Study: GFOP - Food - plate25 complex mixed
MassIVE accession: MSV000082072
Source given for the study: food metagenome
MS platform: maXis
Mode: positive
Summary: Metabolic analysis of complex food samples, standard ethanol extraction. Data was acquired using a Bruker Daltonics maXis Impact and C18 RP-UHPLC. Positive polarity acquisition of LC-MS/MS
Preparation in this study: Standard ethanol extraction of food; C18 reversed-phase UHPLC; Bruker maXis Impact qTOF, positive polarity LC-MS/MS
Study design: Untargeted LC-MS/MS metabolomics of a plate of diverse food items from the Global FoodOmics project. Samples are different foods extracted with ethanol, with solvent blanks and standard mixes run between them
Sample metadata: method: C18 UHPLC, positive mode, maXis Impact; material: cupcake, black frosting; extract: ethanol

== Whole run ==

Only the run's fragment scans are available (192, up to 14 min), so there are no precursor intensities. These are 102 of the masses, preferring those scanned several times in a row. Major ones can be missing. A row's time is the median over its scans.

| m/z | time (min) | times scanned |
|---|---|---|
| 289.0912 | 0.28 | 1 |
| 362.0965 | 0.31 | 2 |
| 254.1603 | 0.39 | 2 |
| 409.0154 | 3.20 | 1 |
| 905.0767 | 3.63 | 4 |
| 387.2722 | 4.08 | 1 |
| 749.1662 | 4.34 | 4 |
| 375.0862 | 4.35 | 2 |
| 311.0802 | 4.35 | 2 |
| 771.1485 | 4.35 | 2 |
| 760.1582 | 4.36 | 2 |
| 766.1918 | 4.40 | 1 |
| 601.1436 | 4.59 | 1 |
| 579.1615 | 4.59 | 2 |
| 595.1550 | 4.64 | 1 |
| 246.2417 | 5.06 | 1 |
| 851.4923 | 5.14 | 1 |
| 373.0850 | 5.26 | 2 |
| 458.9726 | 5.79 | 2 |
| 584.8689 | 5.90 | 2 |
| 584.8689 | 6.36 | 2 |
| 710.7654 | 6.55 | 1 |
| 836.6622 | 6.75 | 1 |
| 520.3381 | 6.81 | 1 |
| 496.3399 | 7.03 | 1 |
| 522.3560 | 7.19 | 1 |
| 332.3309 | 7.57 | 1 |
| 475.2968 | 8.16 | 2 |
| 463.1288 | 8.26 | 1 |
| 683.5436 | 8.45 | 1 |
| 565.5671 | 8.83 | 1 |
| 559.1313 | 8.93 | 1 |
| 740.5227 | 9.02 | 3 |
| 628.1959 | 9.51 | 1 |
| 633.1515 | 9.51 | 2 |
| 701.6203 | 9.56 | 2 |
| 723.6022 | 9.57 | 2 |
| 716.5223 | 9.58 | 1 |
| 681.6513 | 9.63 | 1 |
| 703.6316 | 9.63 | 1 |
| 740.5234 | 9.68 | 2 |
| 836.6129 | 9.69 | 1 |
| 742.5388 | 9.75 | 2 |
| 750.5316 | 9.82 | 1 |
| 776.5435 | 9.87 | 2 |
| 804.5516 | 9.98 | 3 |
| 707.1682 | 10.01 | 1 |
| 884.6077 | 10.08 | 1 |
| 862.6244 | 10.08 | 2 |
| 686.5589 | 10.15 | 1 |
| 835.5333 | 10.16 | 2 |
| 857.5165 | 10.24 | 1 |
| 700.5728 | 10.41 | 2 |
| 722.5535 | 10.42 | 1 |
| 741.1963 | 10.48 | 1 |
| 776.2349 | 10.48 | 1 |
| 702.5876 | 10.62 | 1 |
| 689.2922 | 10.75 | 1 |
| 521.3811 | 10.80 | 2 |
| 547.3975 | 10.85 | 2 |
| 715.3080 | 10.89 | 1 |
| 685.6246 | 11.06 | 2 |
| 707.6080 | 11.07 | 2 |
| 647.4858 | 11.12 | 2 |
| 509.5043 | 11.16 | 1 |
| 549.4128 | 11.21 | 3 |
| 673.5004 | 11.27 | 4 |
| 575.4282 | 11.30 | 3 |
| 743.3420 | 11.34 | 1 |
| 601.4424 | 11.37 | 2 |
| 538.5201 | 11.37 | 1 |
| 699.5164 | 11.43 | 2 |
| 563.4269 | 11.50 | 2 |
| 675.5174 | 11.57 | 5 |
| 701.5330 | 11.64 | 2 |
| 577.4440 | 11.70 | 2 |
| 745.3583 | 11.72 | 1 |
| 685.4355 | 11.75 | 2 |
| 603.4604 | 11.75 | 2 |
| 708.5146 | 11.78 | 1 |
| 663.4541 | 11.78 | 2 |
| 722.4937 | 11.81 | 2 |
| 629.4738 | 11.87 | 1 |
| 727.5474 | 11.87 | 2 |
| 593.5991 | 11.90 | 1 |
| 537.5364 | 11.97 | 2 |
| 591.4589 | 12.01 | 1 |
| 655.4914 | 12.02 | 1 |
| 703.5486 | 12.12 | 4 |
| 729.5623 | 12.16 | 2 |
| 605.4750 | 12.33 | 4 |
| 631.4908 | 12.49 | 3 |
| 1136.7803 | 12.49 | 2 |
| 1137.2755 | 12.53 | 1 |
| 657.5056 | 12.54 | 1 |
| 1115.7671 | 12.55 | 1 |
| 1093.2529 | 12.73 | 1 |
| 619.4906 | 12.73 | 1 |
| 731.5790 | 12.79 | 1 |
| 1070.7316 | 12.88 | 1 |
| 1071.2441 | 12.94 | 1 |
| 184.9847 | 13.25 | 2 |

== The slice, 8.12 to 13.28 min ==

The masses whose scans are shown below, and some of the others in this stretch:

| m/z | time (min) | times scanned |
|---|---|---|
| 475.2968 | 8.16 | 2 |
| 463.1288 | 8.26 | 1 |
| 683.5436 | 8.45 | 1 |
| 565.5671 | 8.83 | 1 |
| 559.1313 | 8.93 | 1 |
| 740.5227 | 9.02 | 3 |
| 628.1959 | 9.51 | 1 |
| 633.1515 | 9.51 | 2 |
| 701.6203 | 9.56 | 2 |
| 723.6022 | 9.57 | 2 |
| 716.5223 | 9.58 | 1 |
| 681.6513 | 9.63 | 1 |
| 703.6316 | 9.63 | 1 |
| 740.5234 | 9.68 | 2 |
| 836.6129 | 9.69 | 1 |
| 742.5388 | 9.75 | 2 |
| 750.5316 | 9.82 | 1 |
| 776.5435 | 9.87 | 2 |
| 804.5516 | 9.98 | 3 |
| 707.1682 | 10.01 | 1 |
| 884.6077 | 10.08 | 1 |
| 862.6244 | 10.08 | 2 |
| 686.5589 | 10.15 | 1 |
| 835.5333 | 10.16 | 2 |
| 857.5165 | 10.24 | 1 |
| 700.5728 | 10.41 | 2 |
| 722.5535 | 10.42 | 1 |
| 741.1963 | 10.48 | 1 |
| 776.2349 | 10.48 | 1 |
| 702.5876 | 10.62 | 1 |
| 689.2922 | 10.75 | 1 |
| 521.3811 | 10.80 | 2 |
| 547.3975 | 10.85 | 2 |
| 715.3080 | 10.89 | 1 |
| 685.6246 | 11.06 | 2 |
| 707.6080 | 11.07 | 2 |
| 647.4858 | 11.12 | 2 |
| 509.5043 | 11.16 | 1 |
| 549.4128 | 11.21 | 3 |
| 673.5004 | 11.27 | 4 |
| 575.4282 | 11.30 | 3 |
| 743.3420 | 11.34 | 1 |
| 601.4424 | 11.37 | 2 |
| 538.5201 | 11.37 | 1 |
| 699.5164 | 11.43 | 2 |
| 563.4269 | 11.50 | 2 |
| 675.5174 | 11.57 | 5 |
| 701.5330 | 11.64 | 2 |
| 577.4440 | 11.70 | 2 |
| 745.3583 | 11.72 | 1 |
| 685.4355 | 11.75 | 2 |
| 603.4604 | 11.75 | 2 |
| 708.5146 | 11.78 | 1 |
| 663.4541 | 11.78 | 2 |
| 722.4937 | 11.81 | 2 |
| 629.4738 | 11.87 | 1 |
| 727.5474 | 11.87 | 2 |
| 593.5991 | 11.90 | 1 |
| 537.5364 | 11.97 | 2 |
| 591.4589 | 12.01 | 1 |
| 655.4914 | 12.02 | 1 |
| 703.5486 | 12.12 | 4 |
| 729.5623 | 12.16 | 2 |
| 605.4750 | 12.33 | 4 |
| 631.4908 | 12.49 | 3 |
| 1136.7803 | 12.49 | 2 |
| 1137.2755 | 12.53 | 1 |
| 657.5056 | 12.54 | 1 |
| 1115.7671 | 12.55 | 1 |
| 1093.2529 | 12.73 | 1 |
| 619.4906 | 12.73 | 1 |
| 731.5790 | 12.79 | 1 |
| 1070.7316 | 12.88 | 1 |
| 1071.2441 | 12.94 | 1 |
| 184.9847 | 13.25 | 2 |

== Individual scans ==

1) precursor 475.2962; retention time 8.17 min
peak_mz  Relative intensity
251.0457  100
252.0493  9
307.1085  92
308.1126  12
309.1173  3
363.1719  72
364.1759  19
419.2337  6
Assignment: Ion C28H44O4P+, likely [M+H]+ of C28H43O4P; structure open. Confidence 0.90. Class: Organic phosphoric acids and derivatives.
Peak formulas, by exact mass:
- m/z 251.0457 C12H12O4P+
- m/z 307.1085 C16H20O4P+
- m/z 363.1719 C20H28O4P+
- m/z 419.2337 C24H36O4P+ loss of C4H8

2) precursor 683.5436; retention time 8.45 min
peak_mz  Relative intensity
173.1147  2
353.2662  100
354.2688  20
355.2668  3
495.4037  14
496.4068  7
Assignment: Ion formula C38H76NaO8+; adduct and structure open. Confidence 0.90.
Peak formulas, by exact mass:
- m/z 495.4037 C28H56NaO5+

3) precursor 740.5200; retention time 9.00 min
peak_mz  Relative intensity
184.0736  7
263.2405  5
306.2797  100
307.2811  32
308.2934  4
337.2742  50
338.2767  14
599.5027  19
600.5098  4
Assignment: Ion formula C41H75NO8P+; adduct and structure open. Confidence 1.00. Class: Glycerophospholipids.
Peak formulas, by exact mass:
- m/z 184.0736 C5H15NO4P+
- m/z 306.2797 C20H36NO+
- m/z 308.2934 C20H38NO+
- m/z 337.2742 C21H37O3+
- m/z 599.5027 C39H67O4+

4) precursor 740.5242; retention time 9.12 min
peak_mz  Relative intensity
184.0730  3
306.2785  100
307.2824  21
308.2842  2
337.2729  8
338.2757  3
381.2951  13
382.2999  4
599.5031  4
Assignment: [M+H]+ of C41H74NO8P; a weak lead is LNAPE 18:2/N-18:2, CCCCCC=CCC=CCCCCCCCC(=O)NCCOP(=O)(O)OCC(O)COC(=O)CCCCCCCC=CCC=CCCCCC or something close to it. Confidence 0.62. Class: Glycerophospholipids.
Peak formulas, by exact mass:
- m/z 306.2785 C20H36NO+
- m/z 337.2729 C21H37O3+

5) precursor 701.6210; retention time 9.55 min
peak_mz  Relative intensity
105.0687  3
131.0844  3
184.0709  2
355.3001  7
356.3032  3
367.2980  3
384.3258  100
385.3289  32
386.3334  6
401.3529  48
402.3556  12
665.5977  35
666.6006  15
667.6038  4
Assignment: Ion formula probably C44H81N2O4+. Confidence 0.67. Class: Fatty Acyls.
Candidates for C44H80N2O4 [M+H]+, with the chance of each:
- CCCCCCC(O)CCCCCCCCCCC(=O)NCc1cccc(CNC(=O)CCCCCCCCCCC(O)CCCCCC)c1: 28%
- CCCCCCC(O)CCCCCCCCCCC(=O)NCc1ccc(CNC(=O)CCCCCCCCCCC(O)CCCCCC)cc1: 17%
- CCCCCCCC(O)CCCCCCCCCC(=O)NCc1cccc(CNC(=O)CCCCCCCCCC(O)CCCCCCC)c1: 3%
- other: 52%
Peak formulas, by exact mass:
- m/z 355.3001 C25H39O+
- m/z 384.3258 C26H42NO+
- m/z 401.3529 C26H45N2O+
- m/z 665.5977 C44H77N2O2+ loss of 2 H2O

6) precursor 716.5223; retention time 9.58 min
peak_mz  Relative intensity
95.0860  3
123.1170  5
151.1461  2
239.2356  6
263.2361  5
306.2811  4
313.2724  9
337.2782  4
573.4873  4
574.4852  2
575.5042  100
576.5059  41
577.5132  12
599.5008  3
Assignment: [M+H]+ of PE 34:2, C39H74NO8P (rule-based lipid annotation).
Peak formulas, by exact mass:
- m/z 123.1170 C9H15+
- m/z 239.2356 C16H31O+
- m/z 263.2361 C18H31O+
- m/z 313.2724 C19H37O3+
- m/z 575.5042 C37H67O4+
- m/z 577.5132 C37H69O4+

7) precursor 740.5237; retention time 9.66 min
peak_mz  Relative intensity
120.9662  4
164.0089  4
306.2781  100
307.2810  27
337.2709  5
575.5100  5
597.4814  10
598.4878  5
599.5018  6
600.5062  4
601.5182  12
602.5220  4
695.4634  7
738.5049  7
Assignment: [M+H]+ of C41H74NO8P; probably LNAPE 18:2/N-18:2, CCCCCC=CCC=CCCCCCCCC(=O)NCCOP(=O)(O)OCC(O)COC(=O)CCCCCCCC=CCC=CCCCCC or a near isomer. Confidence 0.76. Class: Glycerophospholipids.
Peak formulas, by exact mass:
- m/z 306.2781 C20H36NO+
- m/z 337.2709 C21H37O3+
- m/z 599.5018 C39H67O4+
- m/z 601.5182 C39H69O4+
- m/z 695.4634 C39H68O8P+ loss of C2H7N

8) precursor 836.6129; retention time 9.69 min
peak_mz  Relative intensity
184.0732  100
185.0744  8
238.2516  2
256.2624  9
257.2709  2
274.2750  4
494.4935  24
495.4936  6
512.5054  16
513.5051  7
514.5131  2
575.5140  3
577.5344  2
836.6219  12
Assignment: Fragments are those of a phosphatidylcholine. Mass fits PC 40:5, C48H86NO8P, as [M+H]+.
Peak formulas, by exact mass:
- m/z 184.0732 C5H15NO4P+
- m/z 256.2624 C16H34NO+
- m/z 274.2750 C16H36NO2+
- m/z 494.4935 C32H64NO2+
- m/z 495.4936 C36H63+
- m/z 513.5051 C36H65O+
- m/z 836.6219 C48H87NO8P+ (precursor)

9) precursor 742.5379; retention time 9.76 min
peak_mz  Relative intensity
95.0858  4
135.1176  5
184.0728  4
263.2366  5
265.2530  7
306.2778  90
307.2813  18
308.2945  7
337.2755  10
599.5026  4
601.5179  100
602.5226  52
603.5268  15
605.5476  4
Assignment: Lipid: PE 36:3 (C41H76NO8P, [M+H]+).
Peak formulas, by exact mass:
- m/z 95.0858 C7H11+
- m/z 135.1176 C10H15+
- m/z 263.2366 C18H31O+
- m/z 265.2530 C18H33O+
- m/z 306.2778 C20H36NO+
- m/z 308.2945 C20H38NO+
- m/z 599.5026 C39H67O4+
- m/z 601.5179 C39H69O4+
- m/z 602.5226 C35H73NO4P+
- m/z 605.5476 C39H73O4+

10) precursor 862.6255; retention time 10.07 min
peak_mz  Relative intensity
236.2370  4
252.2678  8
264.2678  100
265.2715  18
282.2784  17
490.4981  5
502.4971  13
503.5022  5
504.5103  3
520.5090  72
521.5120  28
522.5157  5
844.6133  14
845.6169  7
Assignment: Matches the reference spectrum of Hex2Cer 18:1;O2/16:0: C46H87NO13, ion [M+H]+. (dihexosylceramide).
Peak formulas, by exact mass:
- m/z 252.2678 C17H34N+
- m/z 264.2678 C18H34N+
- m/z 282.2784 C18H36NO+
- m/z 490.4981 C33H64NO+
- m/z 502.4971 C34H64NO+
- m/z 504.5103 C34H66NO+
- m/z 520.5090 C34H66NO2+
- m/z 844.6133 C46H86NO12+ loss of H2O

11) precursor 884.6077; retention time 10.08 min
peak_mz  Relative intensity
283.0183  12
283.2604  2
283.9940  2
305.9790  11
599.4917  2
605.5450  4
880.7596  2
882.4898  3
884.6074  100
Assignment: Appears at about the same time as scan 10, and together they fit one molecule, C46H87NO13, as [M+H]+ there and [M+Na]+ here. So this ion is probably C46H87NNaO13+.

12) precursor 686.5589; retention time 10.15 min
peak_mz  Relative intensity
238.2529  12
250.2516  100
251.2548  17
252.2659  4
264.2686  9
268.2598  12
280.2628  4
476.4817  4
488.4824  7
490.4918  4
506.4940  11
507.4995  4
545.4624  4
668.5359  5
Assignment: A weak lead: HexCer 33:1;O2, C39H75NO8, [M+H]+. Confidence 0.56.
Peak formulas, by exact mass:
- m/z 238.2529 C16H32N+
- m/z 250.2516 C17H32N+
- m/z 264.2686 C18H34N+
- m/z 476.4817 C32H62NO+
- m/z 488.4824 C33H62NO+
- m/z 506.4940 C33H64NO2+

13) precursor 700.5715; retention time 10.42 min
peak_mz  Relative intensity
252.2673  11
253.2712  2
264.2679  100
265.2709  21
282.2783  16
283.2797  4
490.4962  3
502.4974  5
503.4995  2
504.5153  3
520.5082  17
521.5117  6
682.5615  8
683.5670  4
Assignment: Lipid: HexCer 18:1;O2/16:0 (C40H77NO8, [M+H]+).
Peak formulas, by exact mass:
- m/z 252.2673 C17H34N+
- m/z 264.2679 C18H34N+
- m/z 282.2783 C18H36NO+
- m/z 502.4974 C34H64NO+
- m/z 520.5082 C34H66NO2+
- m/z 682.5615 C40H76NO7+ loss of H2O

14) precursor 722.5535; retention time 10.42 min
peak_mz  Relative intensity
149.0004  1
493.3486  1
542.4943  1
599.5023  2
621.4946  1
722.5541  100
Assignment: Elutes with scan 13, and together they fit one molecule, C40H77NO8, as [M+H]+ there and [M+Na]+ here. A weak lead: HexCer 34:1;O2, C40H77NO8, [M+Na]+. This ion alone may not settle the call. Confidence 0.58.
Peak formulas, by exact mass:
- m/z 493.3486 C27H50NaO6+
- m/z 722.5541 C40H77NNaO8+ (precursor)

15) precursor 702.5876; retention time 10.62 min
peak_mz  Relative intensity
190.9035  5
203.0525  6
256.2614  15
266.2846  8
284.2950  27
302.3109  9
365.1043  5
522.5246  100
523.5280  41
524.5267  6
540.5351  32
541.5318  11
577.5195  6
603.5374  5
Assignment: A weak lead: HexCer 34:0;O2, C40H79NO8, [M+H]+. Confidence 0.63.
Peak formulas, by exact mass:
- m/z 256.2614 C16H34NO+
- m/z 266.2846 C18H36N+
- m/z 284.2950 C18H38NO+
- m/z 522.5246 C34H68NO2+
- m/z 540.5351 C34H70NO3+
- m/z 541.5318 C38H69O+
- m/z 577.5195 C37H69O4+

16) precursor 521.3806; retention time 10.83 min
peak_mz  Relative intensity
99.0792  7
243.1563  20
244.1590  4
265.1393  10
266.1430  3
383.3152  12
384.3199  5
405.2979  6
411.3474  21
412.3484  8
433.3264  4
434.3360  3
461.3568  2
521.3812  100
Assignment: Ion formula probably C29H54NaO6+.
Peak formulas, by exact mass:
- m/z 99.0792 C6H11O+
- m/z 243.1563 C11H24NaO4+
- m/z 265.1393 C13H22NaO4+
- m/z 383.3152 C23H43O4+
- m/z 405.2979 C23H42NaO4+
- m/z 411.3474 C25H47O4+
- m/z 433.3264 C25H46NaO4+ loss of C4H8O2
- m/z 461.3568 C27H50NaO4+ loss of C2H4O2
- m/z 521.3812 C29H54NaO6+ (precursor)

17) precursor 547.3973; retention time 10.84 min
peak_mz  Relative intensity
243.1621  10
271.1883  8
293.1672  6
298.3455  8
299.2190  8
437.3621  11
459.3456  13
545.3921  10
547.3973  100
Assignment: Ion formula probably C31H56NaO6+.
Peak formulas, by exact mass:
- m/z 437.3621 C27H49O4+

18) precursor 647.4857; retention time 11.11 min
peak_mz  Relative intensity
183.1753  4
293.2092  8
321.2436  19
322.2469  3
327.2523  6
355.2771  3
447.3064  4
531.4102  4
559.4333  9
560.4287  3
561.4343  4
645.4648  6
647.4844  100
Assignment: Ion formula probably C37H68NaO7+. Confidence 0.76.
Peak formulas, by exact mass:
- m/z 321.2436 C20H33O3+
- m/z 327.2523 C19H35O4+
- m/z 447.3064 C25H44NaO5+
- m/z 647.4844 C37H68NaO7+ (precursor)

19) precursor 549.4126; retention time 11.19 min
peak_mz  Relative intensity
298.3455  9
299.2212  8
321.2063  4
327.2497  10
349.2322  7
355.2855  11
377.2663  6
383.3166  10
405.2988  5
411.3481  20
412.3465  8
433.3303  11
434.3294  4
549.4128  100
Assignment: Ion formula probably C31H58NaO6+.
Peak formulas, by exact mass:
- m/z 299.2212 C17H31O4+
- m/z 349.2322 C19H34NaO4+
- m/z 355.2855 C21H39O4+
- m/z 377.2663 C21H38NaO4+
- m/z 383.3166 C23H43O4+
- m/z 405.2988 C23H42NaO4+
- m/z 411.3481 C25H47O4+
- m/z 433.3303 C25H46NaO4+
- m/z 549.4128 C31H58NaO6+ (precursor)

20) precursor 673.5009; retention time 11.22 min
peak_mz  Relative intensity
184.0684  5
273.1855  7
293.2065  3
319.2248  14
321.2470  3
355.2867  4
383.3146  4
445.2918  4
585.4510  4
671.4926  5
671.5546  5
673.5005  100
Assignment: Ion formula probably C39H70NaO7+.
Peak formulas, by exact mass:
- m/z 273.1855 C18H25O2+
- m/z 293.2065 C16H30NaO3+
- m/z 445.2918 C25H42NaO5+
- m/z 673.5005 C39H70NaO7+ (precursor)

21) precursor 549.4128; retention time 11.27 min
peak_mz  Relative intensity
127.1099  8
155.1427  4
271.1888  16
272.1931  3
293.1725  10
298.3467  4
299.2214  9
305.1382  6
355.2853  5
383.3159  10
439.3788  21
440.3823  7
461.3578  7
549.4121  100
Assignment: Ion formula probably C31H58NaO6+.
Peak formulas, by exact mass:
- m/z 155.1427 C10H19O+
- m/z 299.2214 C17H31O4+
- m/z 355.2853 C21H39O4+
- m/z 383.3159 C23H43O4+
- m/z 439.3788 C27H51O4+
- m/z 549.4121 C31H58NaO6+ (precursor)

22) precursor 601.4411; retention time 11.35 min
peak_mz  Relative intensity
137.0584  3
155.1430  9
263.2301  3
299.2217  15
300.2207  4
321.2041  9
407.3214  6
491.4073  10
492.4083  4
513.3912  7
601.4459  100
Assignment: Ion formula probably C35H62NaO6+.
Peak formulas, by exact mass:
- m/z 137.0584 C8H9O2+
- m/z 155.1430 C10H19O+
- m/z 299.2217 C17H31O4+
- m/z 601.4459 C35H62NaO6+ (precursor)

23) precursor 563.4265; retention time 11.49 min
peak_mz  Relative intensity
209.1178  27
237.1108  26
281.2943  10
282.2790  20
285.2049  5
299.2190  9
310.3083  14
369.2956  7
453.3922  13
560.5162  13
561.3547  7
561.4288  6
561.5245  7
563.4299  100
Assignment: Ion formula probably C32H60NaO6+. A better scan would help confirm this.

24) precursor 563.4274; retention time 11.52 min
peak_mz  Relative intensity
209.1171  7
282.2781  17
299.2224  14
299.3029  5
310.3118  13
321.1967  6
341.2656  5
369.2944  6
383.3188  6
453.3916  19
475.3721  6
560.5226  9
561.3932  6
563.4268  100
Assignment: Ion formula probably C32H60NaO6+.

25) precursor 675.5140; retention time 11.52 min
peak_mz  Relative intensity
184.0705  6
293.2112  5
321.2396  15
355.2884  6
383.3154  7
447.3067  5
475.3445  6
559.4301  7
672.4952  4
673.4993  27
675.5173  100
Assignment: Ion formula probably C39H72NaO7+. A better scan would help confirm this. Confidence 0.72.
Peak formulas, by exact mass:
- m/z 293.2112 C18H29O3+
- m/z 383.3154 C23H43O4+
- m/z 447.3067 C25H44NaO5+
- m/z 559.4301 C33H60NaO5+
- m/z 675.5173 C39H72NaO7+ (precursor)

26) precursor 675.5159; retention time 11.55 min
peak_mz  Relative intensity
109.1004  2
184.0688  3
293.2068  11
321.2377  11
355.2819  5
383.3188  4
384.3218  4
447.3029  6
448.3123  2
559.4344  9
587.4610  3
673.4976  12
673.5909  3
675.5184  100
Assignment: Ion formula probably C39H72NaO7+. Confidence 0.90. Class: Glycerolipids. A better scan would help confirm this.
Peak formulas, by exact mass:
- m/z 109.1004 C8H13+
- m/z 293.2068 C16H30NaO3+
- m/z 321.2377 C18H34NaO3+
- m/z 559.4344 C33H60NaO5+
- m/z 675.5184 C39H72NaO7+ (precursor)

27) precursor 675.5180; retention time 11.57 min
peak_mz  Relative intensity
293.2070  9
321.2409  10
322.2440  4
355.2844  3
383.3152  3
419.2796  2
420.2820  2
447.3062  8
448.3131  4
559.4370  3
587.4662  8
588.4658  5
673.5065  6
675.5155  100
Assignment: Ion formula probably C39H72NaO7+.
Peak formulas, by exact mass:
- m/z 293.2070 C16H30NaO3+
- m/z 355.2844 C21H39O4+
- m/z 383.3152 C23H43O4+
- m/z 447.3062 C25H44NaO5+
- m/z 675.5155 C39H72NaO7+ (precursor)

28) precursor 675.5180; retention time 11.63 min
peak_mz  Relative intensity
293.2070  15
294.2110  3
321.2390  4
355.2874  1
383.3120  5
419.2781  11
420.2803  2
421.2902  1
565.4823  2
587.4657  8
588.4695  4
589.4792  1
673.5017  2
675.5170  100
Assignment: Ion formula probably C39H72NaO7+.
Peak formulas, by exact mass:
- m/z 293.2070 C16H30NaO3+
- m/z 321.2390 C18H34NaO3+
- m/z 419.2781 C23H40NaO5+
- m/z 421.2902 C23H42NaO5+
- m/z 675.5170 C39H72NaO7+ (precursor)

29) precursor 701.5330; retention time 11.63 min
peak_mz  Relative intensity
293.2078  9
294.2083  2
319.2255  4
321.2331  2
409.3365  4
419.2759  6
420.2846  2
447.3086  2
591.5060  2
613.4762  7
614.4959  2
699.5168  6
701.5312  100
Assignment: Ion formula probably C41H74NaO7+.
Peak formulas, by exact mass:
- m/z 293.2078 C16H30NaO3+
- m/z 591.5060 C39H68NaO2+
- m/z 613.4762 C37H66NaO5+ loss of C4H8O2
- m/z 701.5312 C41H74NaO7+ (precursor)

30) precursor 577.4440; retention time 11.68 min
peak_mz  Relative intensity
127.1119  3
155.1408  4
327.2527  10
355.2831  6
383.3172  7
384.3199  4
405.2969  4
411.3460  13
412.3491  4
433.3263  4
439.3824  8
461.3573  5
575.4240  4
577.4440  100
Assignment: Ion formula probably C33H62NaO6+.
Peak formulas, by exact mass:
- m/z 127.1119 C8H15O+
- m/z 327.2527 C19H35O4+
- m/z 405.2969 C23H42NaO4+
- m/z 433.3263 C25H46NaO4+
- m/z 461.3573 C27H50NaO4+
- m/z 577.4440 C33H62NaO6+ (precursor)

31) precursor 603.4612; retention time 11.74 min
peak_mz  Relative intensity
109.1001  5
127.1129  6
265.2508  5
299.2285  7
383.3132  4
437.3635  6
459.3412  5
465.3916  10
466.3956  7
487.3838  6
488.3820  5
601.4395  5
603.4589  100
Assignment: Ion formula probably C35H64NaO6+.
Peak formulas, by exact mass:
- m/z 109.1001 C8H13+
- m/z 437.3635 C27H49O4+
- m/z 459.3412 C27H48NaO4+
- m/z 603.4589 C35H64NaO6+ (precursor)

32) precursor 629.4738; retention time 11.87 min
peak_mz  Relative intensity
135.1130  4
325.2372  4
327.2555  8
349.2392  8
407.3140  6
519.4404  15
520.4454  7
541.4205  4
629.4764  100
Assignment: Ion formula probably C37H66NaO6+.
Peak formulas, by exact mass:
- m/z 325.2372 C19H33O4+
- m/z 629.4764 C37H66NaO6+ (precursor)

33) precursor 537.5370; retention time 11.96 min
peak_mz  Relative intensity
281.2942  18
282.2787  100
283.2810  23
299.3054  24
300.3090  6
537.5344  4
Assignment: [M+H]+ of C34H68N2O2; a weak lead is N-[2-(hexadecanoylamino)ethyl]hexadecanamide, CCCCCCCCCCCCCCCC(=O)NCCNC(=O)CCCCCCCCCCCCCCC or something close to it. Confidence 0.68. Class: Fatty Acyls.
Peak formulas, by exact mass:
- m/z 281.2942 C18H37N2+
- m/z 282.2787 C18H36NO+
- m/z 299.3054 C18H39N2O+
- m/z 537.5344 C34H69N2O2+ (precursor)

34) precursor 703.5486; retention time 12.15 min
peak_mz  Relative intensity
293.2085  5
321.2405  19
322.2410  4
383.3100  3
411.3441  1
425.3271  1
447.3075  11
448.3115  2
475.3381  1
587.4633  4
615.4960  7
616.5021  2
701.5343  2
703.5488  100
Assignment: Ion formula probably C41H76NaO7+.
Peak formulas, by exact mass:
- m/z 383.3100 C21H44NaO4+
- m/z 425.3271 C25H45O5+
- m/z 447.3075 C25H44NaO5+
- m/z 475.3381 C27H48NaO5+
- m/z 587.4633 C35H64NaO5+
- m/z 703.5488 C41H76NaO7+ (precursor)

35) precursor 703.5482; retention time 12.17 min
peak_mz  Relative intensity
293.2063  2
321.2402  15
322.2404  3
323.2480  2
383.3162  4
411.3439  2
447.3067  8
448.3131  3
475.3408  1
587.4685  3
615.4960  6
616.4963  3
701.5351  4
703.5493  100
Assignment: Ion formula probably C41H76NaO7+.
Peak formulas, by exact mass:
- m/z 293.2063 C16H30NaO3+
- m/z 383.3162 C23H43O4+
- m/z 447.3067 C25H44NaO5+
- m/z 475.3408 C27H48NaO5+
- m/z 703.5493 C41H76NaO7+ (precursor)

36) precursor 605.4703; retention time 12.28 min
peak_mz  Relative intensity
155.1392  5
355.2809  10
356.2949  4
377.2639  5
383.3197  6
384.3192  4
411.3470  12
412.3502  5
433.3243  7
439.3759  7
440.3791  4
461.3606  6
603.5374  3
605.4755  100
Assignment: Ion formula probably C35H66NaO6+.
Peak formulas, by exact mass:
- m/z 377.2639 C21H38NaO4+
- m/z 411.3470 C25H47O4+
- m/z 433.3243 C25H46NaO4+
- m/z 461.3606 C27H50NaO4+
- m/z 605.4755 C35H66NaO6+ (precursor)

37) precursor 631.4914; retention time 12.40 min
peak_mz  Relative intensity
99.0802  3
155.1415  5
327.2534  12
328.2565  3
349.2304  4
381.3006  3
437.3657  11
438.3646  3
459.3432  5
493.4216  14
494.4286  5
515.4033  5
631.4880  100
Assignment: Ion formula probably C37H68NaO6+.
Peak formulas, by exact mass:
- m/z 99.0802 C6H11O+
- m/z 155.1415 C10H19O+
- m/z 327.2534 C19H35O4+
- m/z 381.3006 C23H41O4+
- m/z 459.3432 C27H48NaO4+
- m/z 515.4033 C31H56NaO4+
- m/z 631.4880 C37H68NaO6+ (precursor)

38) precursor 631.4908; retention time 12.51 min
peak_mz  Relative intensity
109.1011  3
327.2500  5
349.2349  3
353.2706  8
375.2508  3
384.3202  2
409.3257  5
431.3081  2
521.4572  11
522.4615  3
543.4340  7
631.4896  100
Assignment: Ion C37H68NaO6+, likely [M+Na]+ of C37H68O6; structure open. Confidence 0.93. Class: Glycerolipids. A better scan would help confirm this.
Peak formulas, by exact mass:
- m/z 109.1011 C8H13+
- m/z 375.2508 C21H36NaO4+
- m/z 409.3257 C23H46NaO4+
- m/z 521.4572 C33H61O4+
- m/z 543.4340 C33H60NaO4+ loss of C4H8O2
- m/z 631.4896 C37H68NaO6+ (precursor)

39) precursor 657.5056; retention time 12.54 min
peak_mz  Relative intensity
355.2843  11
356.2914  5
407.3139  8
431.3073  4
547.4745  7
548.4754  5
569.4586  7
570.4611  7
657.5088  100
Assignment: Ion C39H70NaO6+, likely [M+Na]+ of C39H70O6; structure open. Confidence 0.88. Class: Glycerolipids. A better scan would help confirm this.
Peak formulas, by exact mass:
- m/z 355.2843 C21H39O4+
- m/z 569.4586 C37H61O4+
- m/z 657.5088 C39H70NaO6+ (precursor)

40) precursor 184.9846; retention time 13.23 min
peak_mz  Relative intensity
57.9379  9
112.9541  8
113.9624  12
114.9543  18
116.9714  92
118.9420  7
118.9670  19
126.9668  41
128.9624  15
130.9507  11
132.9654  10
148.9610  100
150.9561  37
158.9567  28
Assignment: Reads as inorganic or metal-containing ion. Confidence 0.80.

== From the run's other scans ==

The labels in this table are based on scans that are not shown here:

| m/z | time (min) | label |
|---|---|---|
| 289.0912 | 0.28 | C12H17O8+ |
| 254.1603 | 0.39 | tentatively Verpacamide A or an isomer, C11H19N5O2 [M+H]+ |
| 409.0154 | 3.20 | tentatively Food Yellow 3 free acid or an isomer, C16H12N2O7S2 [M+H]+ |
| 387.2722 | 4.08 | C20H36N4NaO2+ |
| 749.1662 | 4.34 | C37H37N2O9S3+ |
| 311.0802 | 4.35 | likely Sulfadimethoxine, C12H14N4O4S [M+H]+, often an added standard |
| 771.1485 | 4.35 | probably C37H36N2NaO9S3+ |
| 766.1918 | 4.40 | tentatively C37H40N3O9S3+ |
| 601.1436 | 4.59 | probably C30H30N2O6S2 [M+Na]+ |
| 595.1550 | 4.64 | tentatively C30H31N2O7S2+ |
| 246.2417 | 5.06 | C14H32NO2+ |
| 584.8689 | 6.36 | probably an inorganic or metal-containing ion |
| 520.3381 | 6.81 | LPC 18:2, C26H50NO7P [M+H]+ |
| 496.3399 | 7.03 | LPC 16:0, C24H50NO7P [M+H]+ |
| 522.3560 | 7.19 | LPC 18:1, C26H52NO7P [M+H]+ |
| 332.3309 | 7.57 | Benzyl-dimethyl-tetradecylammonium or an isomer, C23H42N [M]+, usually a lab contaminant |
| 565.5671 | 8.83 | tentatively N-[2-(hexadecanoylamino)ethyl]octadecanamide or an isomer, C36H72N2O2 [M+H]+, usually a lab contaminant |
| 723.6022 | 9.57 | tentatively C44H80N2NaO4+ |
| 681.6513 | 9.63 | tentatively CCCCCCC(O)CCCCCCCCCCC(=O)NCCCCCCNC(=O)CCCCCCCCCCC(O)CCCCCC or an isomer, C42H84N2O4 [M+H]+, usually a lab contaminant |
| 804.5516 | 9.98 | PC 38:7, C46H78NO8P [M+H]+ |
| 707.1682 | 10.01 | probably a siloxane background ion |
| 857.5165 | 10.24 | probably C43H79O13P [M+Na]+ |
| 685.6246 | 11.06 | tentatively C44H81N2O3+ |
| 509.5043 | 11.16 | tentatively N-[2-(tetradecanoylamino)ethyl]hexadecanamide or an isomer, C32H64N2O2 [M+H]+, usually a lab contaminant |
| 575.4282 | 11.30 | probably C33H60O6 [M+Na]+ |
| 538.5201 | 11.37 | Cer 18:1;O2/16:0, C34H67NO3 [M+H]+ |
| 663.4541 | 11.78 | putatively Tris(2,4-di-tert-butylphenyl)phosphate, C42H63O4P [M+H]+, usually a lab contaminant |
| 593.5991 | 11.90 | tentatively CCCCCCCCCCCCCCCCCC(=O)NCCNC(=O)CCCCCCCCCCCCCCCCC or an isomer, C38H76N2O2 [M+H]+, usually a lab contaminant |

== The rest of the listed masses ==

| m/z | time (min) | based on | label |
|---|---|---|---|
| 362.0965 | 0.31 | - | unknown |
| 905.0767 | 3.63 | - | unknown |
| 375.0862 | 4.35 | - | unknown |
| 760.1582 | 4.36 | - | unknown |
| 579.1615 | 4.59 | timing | probably [M+H]+ of the molecule that gives 601.1436 (C30H30N2O6S2) |
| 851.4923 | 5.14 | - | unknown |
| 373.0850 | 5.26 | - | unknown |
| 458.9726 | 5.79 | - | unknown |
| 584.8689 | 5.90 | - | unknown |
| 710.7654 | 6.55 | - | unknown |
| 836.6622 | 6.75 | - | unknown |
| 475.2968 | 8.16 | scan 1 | probably C28H43O4P [M+H]+ |
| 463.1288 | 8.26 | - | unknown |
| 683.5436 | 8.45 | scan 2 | C38H76NaO8+ |
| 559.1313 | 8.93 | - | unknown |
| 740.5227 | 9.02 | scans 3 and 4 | tentatively LNAPE 18:2/N-18:2 or an isomer, C41H74NO8P [M+H]+ |
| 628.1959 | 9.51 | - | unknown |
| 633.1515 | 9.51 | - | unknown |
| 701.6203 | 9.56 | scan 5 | tentatively C44H81N2O4+ |
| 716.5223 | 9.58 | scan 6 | PE 34:2, C39H74NO8P [M+H]+ |
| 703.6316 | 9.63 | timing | probably [M+Na]+ of the molecule that gives 681.6513 (C42H84N2O4), usually a lab contaminant |
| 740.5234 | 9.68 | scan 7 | likely LNAPE 18:2/N-18:2 or an isomer, C41H74NO8P [M+H]+ |
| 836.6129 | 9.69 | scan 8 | PC 40:5, C48H86NO8P [M+H]+ |
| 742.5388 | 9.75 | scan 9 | PE 36:3, C41H76NO8P [M+H]+ |
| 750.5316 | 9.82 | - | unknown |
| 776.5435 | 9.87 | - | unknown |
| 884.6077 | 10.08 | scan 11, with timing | probably [M+Na]+ of the molecule that gives 862.6244 (putatively Hex2Cer 18:1;O2/16:0) |
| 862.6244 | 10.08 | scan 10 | putatively Hex2Cer 18:1;O2/16:0, C46H87NO13 [M+H]+ |
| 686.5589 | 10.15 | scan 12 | tentatively HexCer 33:1;O2, C39H75NO8 [M+H]+ |
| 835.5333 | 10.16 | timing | probably [M+H]+ of the molecule that gives 857.5165 (C43H79O13P) |
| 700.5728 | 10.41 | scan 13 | HexCer 18:1;O2/16:0, C40H77NO8 [M+H]+ |
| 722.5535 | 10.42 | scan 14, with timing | probably [M+Na]+ of the molecule that gives 700.5728 (HexCer 18:1;O2/16:0) |
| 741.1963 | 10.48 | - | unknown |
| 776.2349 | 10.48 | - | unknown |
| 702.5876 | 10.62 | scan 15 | tentatively HexCer 34:0;O2, C40H79NO8 [M+H]+ |
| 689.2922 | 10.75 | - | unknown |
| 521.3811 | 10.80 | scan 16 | tentatively C29H54NaO6+ |
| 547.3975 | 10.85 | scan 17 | tentatively C31H56NaO6+ |
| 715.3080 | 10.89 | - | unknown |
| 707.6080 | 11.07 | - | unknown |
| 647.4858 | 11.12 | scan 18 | tentatively C37H68NaO7+ |
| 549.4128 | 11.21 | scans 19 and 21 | tentatively C31H58NaO6+ |
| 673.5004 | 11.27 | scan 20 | tentatively C39H70NaO7+ |
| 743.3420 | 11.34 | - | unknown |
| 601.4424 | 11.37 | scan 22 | tentatively C35H62NaO6+ |
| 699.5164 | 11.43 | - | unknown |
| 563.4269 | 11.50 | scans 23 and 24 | tentatively C32H60NaO6+ |
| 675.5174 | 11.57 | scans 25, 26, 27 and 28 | tentatively C39H72NaO7+ |
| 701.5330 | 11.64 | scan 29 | tentatively C41H74NaO7+ |
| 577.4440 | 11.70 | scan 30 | tentatively C33H62NaO6+ |
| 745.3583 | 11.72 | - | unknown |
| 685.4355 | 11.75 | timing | probably [M+Na]+ of the molecule that gives 663.4541 (putatively Tris(2,4-di-tert-butylphenyl)phosphate), usually a lab contaminant |
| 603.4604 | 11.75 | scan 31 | tentatively C35H64NaO6+ |
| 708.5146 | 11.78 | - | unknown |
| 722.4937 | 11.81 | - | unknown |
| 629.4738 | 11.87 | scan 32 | tentatively C37H66NaO6+ |
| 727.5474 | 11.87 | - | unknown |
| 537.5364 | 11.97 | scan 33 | tentatively N-[2-(hexadecanoylamino)ethyl]hexadecanamide or an isomer, C34H68N2O2 [M+H]+, usually a lab contaminant |
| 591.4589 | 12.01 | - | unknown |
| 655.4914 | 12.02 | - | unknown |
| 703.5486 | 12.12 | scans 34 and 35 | tentatively C41H76NaO7+ |
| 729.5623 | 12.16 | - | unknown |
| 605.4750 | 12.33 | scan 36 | tentatively C35H66NaO6+ |
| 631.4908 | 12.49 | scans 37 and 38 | probably C37H68O6 [M+Na]+ |
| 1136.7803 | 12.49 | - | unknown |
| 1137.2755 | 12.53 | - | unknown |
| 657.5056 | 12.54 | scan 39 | probably C39H70O6 [M+Na]+ |
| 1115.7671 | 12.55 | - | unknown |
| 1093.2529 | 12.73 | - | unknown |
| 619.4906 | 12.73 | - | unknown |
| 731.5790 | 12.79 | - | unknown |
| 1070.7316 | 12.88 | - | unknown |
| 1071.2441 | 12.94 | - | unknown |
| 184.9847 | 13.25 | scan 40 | probably an inorganic or metal-containing ion |

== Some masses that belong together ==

- At 4.59 min, 2 masses probably come from one molecule, C30H30N2O6S2: 601.1436 [M+Na]+ and 579.1615 [M+H]+.
- At 9.63 min, 2 masses probably come from one molecule, tentatively CCCCCCC(O)CCCCCCCCCCC(=O)NCCCCCCNC(=O)CCCCCCCCCCC(O)CCCCCC or an isomer (C42H84N2O4), usually a lab contaminant: 681.6513 [M+H]+ and 703.6316 [M+Na]+.
- At 10.08 min, 2 masses probably come from one molecule, putatively Hex2Cer 18:1;O2/16:0 (C46H87NO13): 862.6244 [M+H]+ and 884.6077 [M+Na]+.
- At 10.24 min, 2 masses probably come from one molecule, C43H79O13P: 857.5165 [M+Na]+ and 835.5333 [M+H]+.
- At 10.41 min, 2 masses probably come from one molecule, HexCer 18:1;O2/16:0 (C40H77NO8): 700.5728 [M+H]+ and 722.5535 [M+Na]+.
- At 11.78 min, 2 masses probably come from one molecule, putatively Tris(2,4-di-tert-butylphenyl)phosphate (C42H63O4P), usually a lab contaminant: 663.4541 [M+H]+ and 685.4355 [M+Na]+.